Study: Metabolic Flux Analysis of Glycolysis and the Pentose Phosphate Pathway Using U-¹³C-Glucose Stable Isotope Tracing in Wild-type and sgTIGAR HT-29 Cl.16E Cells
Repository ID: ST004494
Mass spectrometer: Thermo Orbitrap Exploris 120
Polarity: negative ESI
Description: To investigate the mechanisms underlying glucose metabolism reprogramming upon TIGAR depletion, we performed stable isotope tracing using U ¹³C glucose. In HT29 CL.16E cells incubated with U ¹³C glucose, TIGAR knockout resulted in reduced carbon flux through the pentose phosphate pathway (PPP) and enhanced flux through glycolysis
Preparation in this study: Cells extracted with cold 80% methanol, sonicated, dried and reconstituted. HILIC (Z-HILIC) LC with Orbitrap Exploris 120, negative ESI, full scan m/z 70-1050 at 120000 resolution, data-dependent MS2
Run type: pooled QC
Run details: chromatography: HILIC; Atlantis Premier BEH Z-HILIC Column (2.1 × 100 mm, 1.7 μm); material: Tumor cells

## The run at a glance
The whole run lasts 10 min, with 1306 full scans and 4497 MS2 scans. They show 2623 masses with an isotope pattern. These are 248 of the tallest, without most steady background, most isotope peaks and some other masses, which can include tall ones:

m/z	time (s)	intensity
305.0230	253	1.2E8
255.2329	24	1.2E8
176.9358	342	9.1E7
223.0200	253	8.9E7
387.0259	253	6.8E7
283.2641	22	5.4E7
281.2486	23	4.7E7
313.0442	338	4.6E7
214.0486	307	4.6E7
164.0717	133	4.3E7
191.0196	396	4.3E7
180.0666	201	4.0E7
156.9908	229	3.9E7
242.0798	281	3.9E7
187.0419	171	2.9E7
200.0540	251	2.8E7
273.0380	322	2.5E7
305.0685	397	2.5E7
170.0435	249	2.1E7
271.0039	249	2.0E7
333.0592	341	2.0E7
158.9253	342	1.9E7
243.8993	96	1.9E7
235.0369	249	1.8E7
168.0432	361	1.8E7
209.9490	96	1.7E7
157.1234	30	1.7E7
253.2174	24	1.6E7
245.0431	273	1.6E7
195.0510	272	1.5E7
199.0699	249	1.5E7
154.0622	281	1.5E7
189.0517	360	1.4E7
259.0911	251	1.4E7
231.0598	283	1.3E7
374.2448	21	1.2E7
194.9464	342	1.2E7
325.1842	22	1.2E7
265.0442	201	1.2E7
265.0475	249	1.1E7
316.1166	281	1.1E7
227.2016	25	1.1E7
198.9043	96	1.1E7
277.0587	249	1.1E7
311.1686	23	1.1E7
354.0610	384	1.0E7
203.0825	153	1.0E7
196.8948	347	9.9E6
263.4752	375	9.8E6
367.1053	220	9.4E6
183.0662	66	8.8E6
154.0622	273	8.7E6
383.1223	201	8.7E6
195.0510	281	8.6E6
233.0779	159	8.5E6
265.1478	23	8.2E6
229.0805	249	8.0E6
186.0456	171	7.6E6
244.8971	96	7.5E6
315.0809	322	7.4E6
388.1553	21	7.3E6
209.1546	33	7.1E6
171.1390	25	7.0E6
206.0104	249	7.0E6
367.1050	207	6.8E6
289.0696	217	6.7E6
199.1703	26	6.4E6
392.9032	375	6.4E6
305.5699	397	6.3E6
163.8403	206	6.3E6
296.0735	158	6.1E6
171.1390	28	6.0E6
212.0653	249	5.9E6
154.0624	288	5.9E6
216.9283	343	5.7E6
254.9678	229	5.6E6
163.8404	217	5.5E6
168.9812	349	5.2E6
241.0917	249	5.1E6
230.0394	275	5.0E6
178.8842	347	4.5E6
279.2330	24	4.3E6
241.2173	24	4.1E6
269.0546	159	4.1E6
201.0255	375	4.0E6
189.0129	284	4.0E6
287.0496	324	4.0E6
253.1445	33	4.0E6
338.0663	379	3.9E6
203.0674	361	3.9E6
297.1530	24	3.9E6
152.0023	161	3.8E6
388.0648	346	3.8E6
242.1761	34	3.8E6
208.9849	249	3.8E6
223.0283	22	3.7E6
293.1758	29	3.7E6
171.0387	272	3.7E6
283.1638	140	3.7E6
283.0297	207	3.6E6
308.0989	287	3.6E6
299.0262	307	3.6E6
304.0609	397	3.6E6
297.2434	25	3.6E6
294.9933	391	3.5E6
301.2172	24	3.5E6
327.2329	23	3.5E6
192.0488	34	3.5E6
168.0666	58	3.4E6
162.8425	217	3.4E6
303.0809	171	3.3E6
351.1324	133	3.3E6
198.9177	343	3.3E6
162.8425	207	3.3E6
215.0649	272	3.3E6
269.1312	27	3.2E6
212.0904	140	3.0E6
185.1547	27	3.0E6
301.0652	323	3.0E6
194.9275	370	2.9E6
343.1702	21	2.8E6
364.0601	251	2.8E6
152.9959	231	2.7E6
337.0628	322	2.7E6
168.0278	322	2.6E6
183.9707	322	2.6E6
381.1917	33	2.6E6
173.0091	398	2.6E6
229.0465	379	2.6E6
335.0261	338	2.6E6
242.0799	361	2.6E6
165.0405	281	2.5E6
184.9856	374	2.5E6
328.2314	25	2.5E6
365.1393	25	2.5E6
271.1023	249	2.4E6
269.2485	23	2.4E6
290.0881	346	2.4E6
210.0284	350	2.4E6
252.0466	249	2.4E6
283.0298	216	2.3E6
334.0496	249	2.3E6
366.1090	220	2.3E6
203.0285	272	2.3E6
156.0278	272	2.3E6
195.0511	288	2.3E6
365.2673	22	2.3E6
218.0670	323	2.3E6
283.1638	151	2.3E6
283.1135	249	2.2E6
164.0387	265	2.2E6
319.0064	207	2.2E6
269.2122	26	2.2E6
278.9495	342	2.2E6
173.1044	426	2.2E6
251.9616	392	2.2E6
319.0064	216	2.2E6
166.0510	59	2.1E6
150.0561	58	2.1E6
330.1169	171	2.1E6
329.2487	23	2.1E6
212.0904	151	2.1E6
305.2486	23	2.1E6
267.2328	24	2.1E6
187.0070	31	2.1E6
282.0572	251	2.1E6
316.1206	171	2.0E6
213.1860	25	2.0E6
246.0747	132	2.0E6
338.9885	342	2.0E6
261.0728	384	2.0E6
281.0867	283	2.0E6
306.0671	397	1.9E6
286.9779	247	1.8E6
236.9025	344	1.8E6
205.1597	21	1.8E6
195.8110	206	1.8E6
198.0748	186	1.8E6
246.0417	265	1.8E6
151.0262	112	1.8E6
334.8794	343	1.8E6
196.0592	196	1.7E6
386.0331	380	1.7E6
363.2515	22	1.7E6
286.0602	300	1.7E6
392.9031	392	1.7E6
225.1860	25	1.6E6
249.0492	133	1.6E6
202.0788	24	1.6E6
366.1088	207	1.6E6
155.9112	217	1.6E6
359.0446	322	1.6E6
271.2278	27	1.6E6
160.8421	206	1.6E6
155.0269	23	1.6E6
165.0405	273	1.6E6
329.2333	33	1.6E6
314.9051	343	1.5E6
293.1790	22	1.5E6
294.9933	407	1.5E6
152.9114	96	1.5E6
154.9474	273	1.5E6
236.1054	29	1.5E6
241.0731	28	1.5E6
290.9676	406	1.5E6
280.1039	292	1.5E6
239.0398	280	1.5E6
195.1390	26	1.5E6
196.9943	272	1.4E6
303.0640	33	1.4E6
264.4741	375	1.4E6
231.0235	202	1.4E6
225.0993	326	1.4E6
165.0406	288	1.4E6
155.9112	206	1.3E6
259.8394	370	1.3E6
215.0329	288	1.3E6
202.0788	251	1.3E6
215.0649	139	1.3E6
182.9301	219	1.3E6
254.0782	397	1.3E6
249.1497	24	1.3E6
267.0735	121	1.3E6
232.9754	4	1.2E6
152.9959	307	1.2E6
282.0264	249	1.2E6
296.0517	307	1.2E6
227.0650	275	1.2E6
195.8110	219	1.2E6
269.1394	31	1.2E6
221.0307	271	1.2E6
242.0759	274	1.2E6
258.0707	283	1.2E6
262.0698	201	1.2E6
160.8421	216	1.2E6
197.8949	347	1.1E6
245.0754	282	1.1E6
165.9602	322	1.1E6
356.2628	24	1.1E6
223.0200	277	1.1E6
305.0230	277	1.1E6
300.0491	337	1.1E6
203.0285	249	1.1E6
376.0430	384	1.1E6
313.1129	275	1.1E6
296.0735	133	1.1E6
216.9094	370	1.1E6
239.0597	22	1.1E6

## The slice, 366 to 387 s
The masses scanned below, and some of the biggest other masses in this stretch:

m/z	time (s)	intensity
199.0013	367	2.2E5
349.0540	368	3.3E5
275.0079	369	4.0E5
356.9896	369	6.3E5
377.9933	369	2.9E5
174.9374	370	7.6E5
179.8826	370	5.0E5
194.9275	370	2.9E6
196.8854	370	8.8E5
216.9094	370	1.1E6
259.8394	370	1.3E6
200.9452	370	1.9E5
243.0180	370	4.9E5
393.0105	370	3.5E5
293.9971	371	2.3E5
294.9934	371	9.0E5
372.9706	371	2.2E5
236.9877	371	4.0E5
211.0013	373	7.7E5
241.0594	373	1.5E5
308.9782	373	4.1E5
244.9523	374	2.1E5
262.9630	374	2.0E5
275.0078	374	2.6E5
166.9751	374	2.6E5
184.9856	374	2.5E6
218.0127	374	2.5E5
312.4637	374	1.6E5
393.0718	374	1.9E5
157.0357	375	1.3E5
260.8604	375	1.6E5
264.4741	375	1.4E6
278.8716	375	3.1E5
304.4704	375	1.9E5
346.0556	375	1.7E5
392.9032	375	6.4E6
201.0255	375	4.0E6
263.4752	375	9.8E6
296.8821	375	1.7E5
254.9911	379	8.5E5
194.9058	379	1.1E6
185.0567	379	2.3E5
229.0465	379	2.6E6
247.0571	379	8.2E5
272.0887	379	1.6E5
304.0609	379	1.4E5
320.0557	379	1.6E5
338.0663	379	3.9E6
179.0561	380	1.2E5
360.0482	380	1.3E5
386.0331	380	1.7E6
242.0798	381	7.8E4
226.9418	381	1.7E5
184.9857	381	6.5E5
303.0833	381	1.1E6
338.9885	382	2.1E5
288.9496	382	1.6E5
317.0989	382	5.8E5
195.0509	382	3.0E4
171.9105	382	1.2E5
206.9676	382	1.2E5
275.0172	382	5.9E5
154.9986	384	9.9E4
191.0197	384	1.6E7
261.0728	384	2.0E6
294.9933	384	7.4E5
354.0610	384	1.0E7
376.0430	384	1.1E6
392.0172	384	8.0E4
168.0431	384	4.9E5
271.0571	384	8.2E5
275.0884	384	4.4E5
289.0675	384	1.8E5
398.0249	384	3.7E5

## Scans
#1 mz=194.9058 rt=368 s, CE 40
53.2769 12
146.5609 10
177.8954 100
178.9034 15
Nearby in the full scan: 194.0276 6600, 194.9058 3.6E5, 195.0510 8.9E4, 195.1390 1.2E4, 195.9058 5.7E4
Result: Reads as inorganic or metal-containing ion. (p = 0.80)

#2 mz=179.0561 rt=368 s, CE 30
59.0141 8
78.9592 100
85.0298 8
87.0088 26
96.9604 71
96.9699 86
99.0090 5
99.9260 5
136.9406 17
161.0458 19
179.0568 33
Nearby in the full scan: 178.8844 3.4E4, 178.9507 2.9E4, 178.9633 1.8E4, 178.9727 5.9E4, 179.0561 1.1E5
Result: Ion formula probably C6H11O6-. Much of the strong signal is not assigned to this ion. The spectrum may be mixed.

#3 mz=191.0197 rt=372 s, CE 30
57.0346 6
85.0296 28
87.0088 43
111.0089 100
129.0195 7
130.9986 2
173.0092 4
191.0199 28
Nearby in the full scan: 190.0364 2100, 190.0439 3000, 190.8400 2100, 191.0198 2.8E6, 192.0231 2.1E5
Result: Level 2: Citric acid | C6H8O7 | [M-H]- | O=C(O)CC(O)(CC(=O)O)C(=O)O. Compound class: Carboxylic acids and derivatives.
Peak assignments: 191.0199 precursor; 173.0092 C6H5O6- loss of H2O; 130.9986 C4H3O5- loss of C2H4O2; 129.0195 C5H5O4- loss of CH2O3; 111.0089 C5H3O3- loss of CH4O4; 87.0088 C3H3O3- loss of C3H4O4; 85.0296 C4H5O2- loss of C2H2O5; 57.0346 C3H5O- loss of C3H2O6

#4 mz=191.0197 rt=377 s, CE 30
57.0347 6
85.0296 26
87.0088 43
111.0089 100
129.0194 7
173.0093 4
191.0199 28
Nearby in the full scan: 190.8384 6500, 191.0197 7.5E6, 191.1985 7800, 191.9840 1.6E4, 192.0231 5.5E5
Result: [M-H]-, C6H8O7, O=C(O)CC(O)(CC(=O)O)C(=O)O, Citric acid [level 2]. Compound class: Organic acids and derivatives > Carboxylic acids and derivatives.
Peak assignments: 191.0199 precursor; 173.0093 C6H5O6- loss of H2O; 129.0194 C5H5O4- loss of CH2O3; 111.0089 C5H3O3- loss of CH4O4; 87.0088 C3H3O3- loss of C3H4O4; 85.0296 C4H5O2- loss of C2H2O5; 57.0347 C3H5O- loss of C3H2O6

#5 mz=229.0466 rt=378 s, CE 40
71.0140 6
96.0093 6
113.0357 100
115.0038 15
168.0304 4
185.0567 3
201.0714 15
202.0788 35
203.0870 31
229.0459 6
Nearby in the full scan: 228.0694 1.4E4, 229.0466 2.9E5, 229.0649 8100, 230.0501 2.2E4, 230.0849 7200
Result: C8H9N2O6-; most likely C8H10N2O6 as [M-H]-. No structure assigned. (p = 0.85). Likely class: Carboxylic acids and derivatives.
Candidates for C8H10N2O6 [M-H]-, with the chance of each: 0.27 2-(3-amino-2,5-dioxopyrrolidin-1-yl)butanedioic acid, NC1CC(=O)N(C(CC(=O)O)C(=O)O)C1=O; 0.05 NC(=O)C=CC(=O)NC(CC(=O)O)C(=O)O (in silico); 0.68 none of these
Peak assignments: 229.0459 precursor; 168.0304 C7H6NO4- loss of CH3NO2; 115.0038 C4H3O4- loss of C4H6N2O2; 113.0357 C4H5N2O2- loss of C4H4O4; 96.0093 C4H2NO2- loss of C4H7NO4; 71.0140 C3H3O2- loss of C5H6N2O4

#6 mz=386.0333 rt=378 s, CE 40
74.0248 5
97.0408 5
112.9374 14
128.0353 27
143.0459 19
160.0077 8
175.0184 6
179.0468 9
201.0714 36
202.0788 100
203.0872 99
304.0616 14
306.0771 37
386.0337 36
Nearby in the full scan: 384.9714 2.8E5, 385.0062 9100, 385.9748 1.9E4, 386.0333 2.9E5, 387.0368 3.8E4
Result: Precursor loses SO3 to 306.0771. Fragments with one fitting formula: 143.0459 C5H7N2O3-, 128.0353 C5H6NO3-.

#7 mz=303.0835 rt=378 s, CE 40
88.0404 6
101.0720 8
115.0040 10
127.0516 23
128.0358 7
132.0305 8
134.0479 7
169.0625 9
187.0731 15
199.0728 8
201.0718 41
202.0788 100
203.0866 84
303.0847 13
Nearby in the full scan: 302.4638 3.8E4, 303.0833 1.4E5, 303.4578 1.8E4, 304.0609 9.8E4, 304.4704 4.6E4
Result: Precursor loses C6H8O6 to 127.0516. Fragments with one fitting formula: 169.0625 C7H9N2O3-, 128.0358 C5H6NO3-, 127.0516 C5H7N2O2-, 115.0040 C4H3O4-, 101.0720 C4H9N2O-, 88.0404 C3H6NO2-.

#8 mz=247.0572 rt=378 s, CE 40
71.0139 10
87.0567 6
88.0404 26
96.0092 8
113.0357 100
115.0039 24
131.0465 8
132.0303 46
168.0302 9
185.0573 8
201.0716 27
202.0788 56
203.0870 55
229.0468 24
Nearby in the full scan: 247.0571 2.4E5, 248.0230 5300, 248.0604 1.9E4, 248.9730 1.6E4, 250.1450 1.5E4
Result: [M-H]- of C8H12N2O7; probably Aspartyl-Aspartate, NC(CC(=O)O)C(=O)NC(CC(=O)O)C(=O)O or a near isomer. (p = 0.79). Likely class: Carboxylic acids and derivatives.
Peak assignments: 229.0468 C8H9N2O6- loss of H2O; 185.0573 C7H9N2O4- loss of CH2O3; 168.0302 C7H6NO4- loss of CH5NO3; 132.0303 C4H6NO4- loss of C4H5NO3; 131.0465 C4H7N2O3- loss of C4H4O4; 115.0039 C4H3O4- loss of C4H8N2O3; 113.0357 C4H5N2O2- loss of C4H6O5; 96.0092 C4H2NO2- loss of C4H9NO5; 88.0404 C3H6NO2- loss of C5H5NO5; 87.0567 C3H7N2O- loss of C5H4O6; 71.0139 C3H3O2- loss of C5H8N2O5

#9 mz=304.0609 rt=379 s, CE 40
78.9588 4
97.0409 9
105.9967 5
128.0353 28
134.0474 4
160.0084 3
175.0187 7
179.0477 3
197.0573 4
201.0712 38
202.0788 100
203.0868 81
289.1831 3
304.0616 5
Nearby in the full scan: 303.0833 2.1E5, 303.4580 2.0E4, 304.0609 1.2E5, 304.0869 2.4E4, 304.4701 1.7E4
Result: Fragments with one fitting formula: 128.0353 C5H6NO3-, 97.0409 C4H5N2O-.

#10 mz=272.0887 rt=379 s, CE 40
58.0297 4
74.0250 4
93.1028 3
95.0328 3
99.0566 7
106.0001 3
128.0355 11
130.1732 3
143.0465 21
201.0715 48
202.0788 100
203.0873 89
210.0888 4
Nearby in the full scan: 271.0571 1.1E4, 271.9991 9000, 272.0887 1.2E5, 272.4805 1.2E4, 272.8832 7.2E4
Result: Ion formula probably C10H14N3O6-. The call may need more than this one scan. Much of the strong signal is not assigned to this ion.

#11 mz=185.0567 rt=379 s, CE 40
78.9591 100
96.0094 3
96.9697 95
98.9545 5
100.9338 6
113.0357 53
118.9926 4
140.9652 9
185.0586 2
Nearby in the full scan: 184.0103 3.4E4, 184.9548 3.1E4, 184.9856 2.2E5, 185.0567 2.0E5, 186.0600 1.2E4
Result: Ion formula probably C7H9N2O4-. Much of the strong signal is not assigned to this ion. The spectrum may be mixed.

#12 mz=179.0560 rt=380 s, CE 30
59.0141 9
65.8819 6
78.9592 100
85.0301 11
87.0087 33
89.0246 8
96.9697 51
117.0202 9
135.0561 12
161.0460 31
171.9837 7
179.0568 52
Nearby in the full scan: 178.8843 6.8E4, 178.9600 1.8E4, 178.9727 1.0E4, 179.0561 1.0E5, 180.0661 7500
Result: The ion is C6H11O6-. Much of the strong signal is not assigned to this ion. The spectrum may be mixed.

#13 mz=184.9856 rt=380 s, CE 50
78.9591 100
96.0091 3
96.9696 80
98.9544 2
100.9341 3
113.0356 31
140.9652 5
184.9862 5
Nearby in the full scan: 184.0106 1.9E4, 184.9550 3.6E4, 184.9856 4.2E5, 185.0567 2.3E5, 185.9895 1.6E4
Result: C3H6O7P-; most likely C3H7O7P as [M-H]-. No structure assigned. (p = 0.97).
Peak assignments: 184.9862 precursor; 96.9696 H2O4P- loss of C3H4O3; 78.9591 O3P- loss of C3H6O4

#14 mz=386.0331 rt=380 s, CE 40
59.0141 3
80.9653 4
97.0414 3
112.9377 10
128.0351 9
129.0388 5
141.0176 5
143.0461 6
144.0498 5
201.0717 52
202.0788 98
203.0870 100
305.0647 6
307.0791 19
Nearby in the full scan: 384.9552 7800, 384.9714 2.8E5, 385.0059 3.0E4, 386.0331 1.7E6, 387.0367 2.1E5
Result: Fragments with one fitting formula: 143.0461 C5H7N2O3-, 128.0351 C5H6NO3-.

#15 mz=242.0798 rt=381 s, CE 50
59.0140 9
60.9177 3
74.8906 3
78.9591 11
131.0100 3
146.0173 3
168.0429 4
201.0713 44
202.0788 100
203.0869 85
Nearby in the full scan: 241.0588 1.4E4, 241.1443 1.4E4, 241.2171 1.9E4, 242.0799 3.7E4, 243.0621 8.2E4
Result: Ion formula probably C7H17NO6P-. The call may need more than this one scan. Much of the strong signal is not assigned to this ion.

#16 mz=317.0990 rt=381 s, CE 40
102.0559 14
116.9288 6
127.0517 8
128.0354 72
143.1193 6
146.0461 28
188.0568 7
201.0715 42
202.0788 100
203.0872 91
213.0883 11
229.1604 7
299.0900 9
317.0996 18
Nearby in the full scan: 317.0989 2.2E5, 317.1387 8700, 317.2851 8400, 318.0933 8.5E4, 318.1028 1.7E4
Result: C12H17N2O8-; most likely C12H18N2O8 as [M-H]-. No structure assigned.

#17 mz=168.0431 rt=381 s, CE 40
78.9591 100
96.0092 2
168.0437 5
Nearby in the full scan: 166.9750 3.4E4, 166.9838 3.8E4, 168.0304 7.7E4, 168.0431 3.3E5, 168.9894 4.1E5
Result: C4H11NO4P-; most likely C4H12NO4P as [M-H]-. No structure assigned. (p = 0.96).
Candidates for C4H12NO4P [M-H]-, with the chance of each: 0.16 Demanyl phosphate, CN(C)CCOP(=O)(O)O; 0.84 none of these
Peak assignments: 168.0437 precursor; 78.9591 O3P- loss of C4H11NO

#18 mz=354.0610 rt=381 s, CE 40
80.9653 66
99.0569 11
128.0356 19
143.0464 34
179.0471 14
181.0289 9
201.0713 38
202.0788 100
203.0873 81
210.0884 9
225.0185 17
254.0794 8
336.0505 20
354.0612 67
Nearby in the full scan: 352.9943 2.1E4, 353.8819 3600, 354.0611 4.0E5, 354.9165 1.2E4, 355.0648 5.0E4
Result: [M-H]- of C10H17N3O9S; a weak lead is Glutathionesulfonic acid, NC(CCC(=O)NC(CS(=O)(=O)O)C(=O)NCC(=O)O)C(=O)O or something close to it. (p = 0.66).
Peak assignments: 354.0612 precursor; 336.0505 C10H14N3O8S- loss of H2O; 225.0185 C5H9N2O6S- loss of C5H7NO3; 210.0884 C9H12N3O3- loss of CH4O6S; 181.0289 C4H9N2O4S- loss of C6H7NO5; 179.0471 C8H7N2O3-; 143.0464 C5H7N2O3-; 128.0356 C5H6NO3-; 99.0569 C4H7N2O-; 80.9653 HO3S-

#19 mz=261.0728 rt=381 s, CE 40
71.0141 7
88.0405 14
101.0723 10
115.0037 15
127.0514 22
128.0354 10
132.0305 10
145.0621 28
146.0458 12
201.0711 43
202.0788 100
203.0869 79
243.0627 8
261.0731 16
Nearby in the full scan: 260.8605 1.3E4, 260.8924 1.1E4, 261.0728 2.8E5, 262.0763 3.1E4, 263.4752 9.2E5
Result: Ion formula probably C9H13N2O7-. Much of the strong signal is not assigned to this ion.

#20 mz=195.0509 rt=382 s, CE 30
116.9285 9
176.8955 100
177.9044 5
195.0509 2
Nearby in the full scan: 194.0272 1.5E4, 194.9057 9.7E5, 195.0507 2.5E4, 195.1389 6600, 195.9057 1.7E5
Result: Ion formula probably C6H11O7-. The spectrum may be mixed.

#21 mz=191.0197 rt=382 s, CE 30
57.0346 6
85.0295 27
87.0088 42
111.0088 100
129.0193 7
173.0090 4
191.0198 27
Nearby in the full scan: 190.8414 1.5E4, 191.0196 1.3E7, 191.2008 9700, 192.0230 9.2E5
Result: Putatively Citric acid (C6H8O7, [M-H]-): O=C(O)CC(O)(CC(=O)O)C(=O)O.
Peak assignments: 191.0198 precursor; 173.0090 C6H5O6- loss of H2O; 129.0193 C5H5O4- loss of CH2O3; 111.0088 C5H3O3- loss of CH4O4; 87.0088 C3H3O3- loss of C3H4O4; 85.0295 C4H5O2- loss of C2H2O5; 57.0346 C3H5O- loss of C3H2O6

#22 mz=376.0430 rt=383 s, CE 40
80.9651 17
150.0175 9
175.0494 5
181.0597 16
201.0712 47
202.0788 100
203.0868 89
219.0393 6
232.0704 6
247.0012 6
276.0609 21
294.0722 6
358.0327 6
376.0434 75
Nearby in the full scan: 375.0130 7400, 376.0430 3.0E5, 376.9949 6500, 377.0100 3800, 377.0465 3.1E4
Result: Appears at about the same time as scan 18, and the two masses fit one molecule, C10H17N3O9S, as [M-H]- there and [M+Na-2H]- here. [M+Na-2H]- of C10H17N3O9S; a weak lead is Glutathionesulfonic acid, NC(CCC(=O)NC(CS(=O)(=O)O)C(=O)NCC(=O)O)C(=O)O or something close to it. Another ion of the same compound would help confirm this. (p = 0.61).
Peak assignments: 376.0434 precursor; 358.0327 C10H13N3NaO8S- loss of H2O; 247.0012 C5H8N2NaO6S- loss of C5H7NO3; 232.0704 C9H11N3NaO3- loss of CH4O6S; 219.0393 C8H8N2NaO4- loss of C2H7NO5S; 181.0597 C6H10N2NaO3- loss of C4H5NO6S; 175.0494 C7H8N2NaO2-; 150.0175 C5H5NNaO3-; 80.9651 HO3S-

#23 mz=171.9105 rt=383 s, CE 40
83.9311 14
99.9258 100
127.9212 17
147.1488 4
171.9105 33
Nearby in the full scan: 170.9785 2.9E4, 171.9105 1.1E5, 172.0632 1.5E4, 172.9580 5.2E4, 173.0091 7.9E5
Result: Probably not a sample metabolite as such: chromium adduct ion, CrC2O6-. (p = 0.70)

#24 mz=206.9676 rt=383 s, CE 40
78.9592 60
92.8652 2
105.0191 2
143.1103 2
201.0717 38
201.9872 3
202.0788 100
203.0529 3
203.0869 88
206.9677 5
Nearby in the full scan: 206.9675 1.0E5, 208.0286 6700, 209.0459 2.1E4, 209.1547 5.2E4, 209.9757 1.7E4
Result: Elutes with scan 13, and together they fit one molecule, C3H7O7P, as [M-H]- there and [M+Na-2H]- here. So this ion is probably C3H5NaO7P-.

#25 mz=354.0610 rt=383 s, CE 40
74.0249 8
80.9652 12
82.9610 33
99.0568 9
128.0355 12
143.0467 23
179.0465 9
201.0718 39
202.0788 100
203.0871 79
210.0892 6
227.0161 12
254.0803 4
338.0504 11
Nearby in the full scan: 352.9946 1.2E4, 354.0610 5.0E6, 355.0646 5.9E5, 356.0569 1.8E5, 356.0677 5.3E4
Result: [M-H]- of C10H17N3O9S; a weak lead is Glutathionesulfonic acid, NC(CCC(=O)NC(CS(=O)(=O)O)C(=O)NCC(=O)O)C(=O)O or something close to it. (p = 0.65).
Peak assignments: 227.0161 C4H7N2O9- loss of C6H9NS; 210.0892 C9H12N3O3- loss of CH4O6S; 179.0465 C8H7N2O3-; 143.0467 C5H7N2O3-; 128.0355 C5H6NO3-; 99.0568 C4H7N2O-; 80.9652 HO3S-; 74.0249 C2H4NO2-

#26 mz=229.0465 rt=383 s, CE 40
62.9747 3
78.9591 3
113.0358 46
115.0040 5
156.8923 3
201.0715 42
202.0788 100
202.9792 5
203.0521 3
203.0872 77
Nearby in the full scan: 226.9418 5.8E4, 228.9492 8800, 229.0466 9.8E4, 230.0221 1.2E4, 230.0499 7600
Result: Comes out with scan 8, and the two masses fit one molecule, C8H12N2O7, as [M-H]- there and [M-H-H2O]- here. The ion is then C8H9N2O6-.

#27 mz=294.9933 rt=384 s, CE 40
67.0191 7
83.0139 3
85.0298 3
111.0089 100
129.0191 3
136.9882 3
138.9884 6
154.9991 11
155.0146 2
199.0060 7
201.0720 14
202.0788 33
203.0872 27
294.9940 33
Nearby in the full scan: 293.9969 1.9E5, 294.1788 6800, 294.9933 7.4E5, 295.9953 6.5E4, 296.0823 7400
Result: Fragments with one fitting formula: 111.0089 C5H3O3-, 67.0191 C4H3O-.

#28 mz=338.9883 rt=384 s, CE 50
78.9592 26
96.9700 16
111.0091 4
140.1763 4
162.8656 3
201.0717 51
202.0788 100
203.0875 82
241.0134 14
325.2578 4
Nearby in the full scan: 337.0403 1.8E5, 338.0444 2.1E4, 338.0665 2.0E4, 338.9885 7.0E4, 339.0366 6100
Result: Ion formula probably C6H13O12P2-. Much of the strong signal is not assigned to this ion.

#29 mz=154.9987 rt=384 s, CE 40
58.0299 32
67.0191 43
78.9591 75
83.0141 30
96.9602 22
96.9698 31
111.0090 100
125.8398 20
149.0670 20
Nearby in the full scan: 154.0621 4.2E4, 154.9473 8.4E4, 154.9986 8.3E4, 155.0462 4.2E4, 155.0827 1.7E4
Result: Tentatively 2,5-Furandicarboxylic acid, O=C(O)c1ccc(C(=O)O)o1 (C6H4O5, [M-H]-). The spectrum may be mixed.

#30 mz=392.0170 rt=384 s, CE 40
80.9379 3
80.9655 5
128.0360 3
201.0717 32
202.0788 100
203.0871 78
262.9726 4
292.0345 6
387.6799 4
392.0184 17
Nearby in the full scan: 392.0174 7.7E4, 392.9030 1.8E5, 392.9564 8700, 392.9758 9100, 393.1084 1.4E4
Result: Formula only (level 4): C16H12FN3O4S2, [M-H]-.
Peak assignments: 392.0184 precursor; 80.9655 HO3S-

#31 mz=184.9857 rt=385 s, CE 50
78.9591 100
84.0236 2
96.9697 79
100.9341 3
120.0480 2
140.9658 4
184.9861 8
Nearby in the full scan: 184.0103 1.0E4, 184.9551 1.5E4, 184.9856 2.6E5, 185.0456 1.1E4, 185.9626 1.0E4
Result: C3H6O7P-; most likely C3H7O7P as [M-H]-. No structure assigned. (p = 0.99).
Peak assignments: 184.9861 precursor; 96.9697 H2O4P- loss of C3H4O3; 78.9591 O3P- loss of C3H6O4

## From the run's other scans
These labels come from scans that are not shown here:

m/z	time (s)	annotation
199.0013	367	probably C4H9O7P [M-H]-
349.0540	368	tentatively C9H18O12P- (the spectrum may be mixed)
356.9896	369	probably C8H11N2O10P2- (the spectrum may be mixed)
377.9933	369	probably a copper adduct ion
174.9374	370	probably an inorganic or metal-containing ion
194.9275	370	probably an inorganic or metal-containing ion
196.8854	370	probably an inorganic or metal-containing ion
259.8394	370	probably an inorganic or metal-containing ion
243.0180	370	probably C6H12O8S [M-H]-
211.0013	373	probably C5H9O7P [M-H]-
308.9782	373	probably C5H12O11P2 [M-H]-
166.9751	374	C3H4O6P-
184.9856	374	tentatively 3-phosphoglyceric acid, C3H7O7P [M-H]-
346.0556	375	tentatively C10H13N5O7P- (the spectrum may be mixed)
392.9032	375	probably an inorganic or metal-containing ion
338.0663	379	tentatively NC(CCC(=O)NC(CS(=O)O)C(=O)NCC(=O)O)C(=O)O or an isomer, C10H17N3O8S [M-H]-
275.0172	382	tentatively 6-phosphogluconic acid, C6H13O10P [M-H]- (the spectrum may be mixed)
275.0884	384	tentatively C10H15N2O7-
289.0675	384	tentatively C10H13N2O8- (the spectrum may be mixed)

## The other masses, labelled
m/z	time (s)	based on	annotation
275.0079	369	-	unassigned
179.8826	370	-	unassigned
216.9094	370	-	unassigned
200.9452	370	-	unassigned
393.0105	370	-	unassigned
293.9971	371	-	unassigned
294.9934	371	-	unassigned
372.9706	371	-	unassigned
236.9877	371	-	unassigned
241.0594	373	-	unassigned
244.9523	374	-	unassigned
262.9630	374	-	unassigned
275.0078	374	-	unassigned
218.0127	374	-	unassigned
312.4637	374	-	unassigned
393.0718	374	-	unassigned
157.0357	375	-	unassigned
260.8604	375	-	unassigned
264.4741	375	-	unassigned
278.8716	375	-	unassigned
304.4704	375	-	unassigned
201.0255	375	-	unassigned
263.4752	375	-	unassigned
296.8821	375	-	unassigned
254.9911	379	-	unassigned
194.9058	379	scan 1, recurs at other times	probably an inorganic or metal-containing ion (perhaps background, or a peak's tail)
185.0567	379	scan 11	tentatively C7H9N2O4- (the spectrum may be mixed)
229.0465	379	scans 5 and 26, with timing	probably [M-H-H2O]- of the molecule that gives 247.0571 (likely Aspartyl-Aspartate or an isomer)
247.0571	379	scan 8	likely Aspartyl-Aspartate or an isomer, C8H12N2O7 [M-H]-
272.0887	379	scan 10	tentatively C10H14N3O6- (the spectrum may be mixed)
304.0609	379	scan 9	unassigned
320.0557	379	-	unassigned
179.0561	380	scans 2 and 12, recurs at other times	tentatively C6H11O6- (the spectrum may be mixed) (perhaps background, or a peak's tail)
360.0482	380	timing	probably [M+Na-2H]- of the molecule that gives 338.0663 (tentatively NC(CCC(=O)NC(CS(=O)O)C(=O)NCC(=O)O)C(=O)O or an isomer)
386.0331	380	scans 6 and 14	unassigned
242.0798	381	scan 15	tentatively C7H17NO6P- (the spectrum may be mixed)
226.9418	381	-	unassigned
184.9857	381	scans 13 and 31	probably C3H7O7P [M-H]-
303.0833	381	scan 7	unassigned
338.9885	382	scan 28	tentatively C6H13O12P2- (the spectrum may be mixed)
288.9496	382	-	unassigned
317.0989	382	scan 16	probably C12H18N2O8 [M-H]-
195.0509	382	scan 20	tentatively C6H11O7- (the spectrum may be mixed)
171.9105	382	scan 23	probably a chromium adduct ion
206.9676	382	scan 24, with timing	probably [M+Na-2H]- of the molecule that gives 184.9857 (C3H7O7P)
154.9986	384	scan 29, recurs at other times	tentatively 2,5-Furandicarboxylic acid, C6H4O5 [M-H]- (the spectrum may be mixed) (perhaps background, or a peak's tail)
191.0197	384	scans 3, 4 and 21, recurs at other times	putatively Citric acid, C6H8O7 [M-H]- (perhaps background, or a peak's tail)
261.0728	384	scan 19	tentatively C9H13N2O7- (the spectrum may be mixed)
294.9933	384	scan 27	unassigned
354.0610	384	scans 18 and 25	tentatively Glutathionesulfonic acid or an isomer, C10H17N3O9S [M-H]-
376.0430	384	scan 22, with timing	probably [M+Na-2H]- of the molecule that gives 354.0610 (tentatively Glutathionesulfonic acid or an isomer)
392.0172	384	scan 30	probably C16H12FN3O4S2 [M-H]-
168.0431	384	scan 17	probably C4H12NO4P [M-H]-
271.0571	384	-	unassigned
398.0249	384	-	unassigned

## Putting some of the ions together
- At 379 s, 2 masses probably come from one molecule, likely Aspartyl-Aspartate or an isomer (C8H12N2O7): 247.0571 [M-H]- and 229.0465 [M-H-H2O]-.
- At 379 s, 2 masses probably come from one molecule, tentatively NC(CCC(=O)NC(CS(=O)O)C(=O)NCC(=O)O)C(=O)O or an isomer (C10H17N3O8S): 338.0663 [M-H]- and 360.0482 [M+Na-2H]-.
- At 381 s, 2 masses probably come from one molecule, C3H7O7P: 184.9857 [M-H]- and 206.9676 [M+Na-2H]-.
- At 384 s, 2 masses probably come from one molecule, tentatively Glutathionesulfonic acid or an isomer (C10H17N3O9S): 354.0610 [M-H]- and 376.0430 [M+Na-2H]-.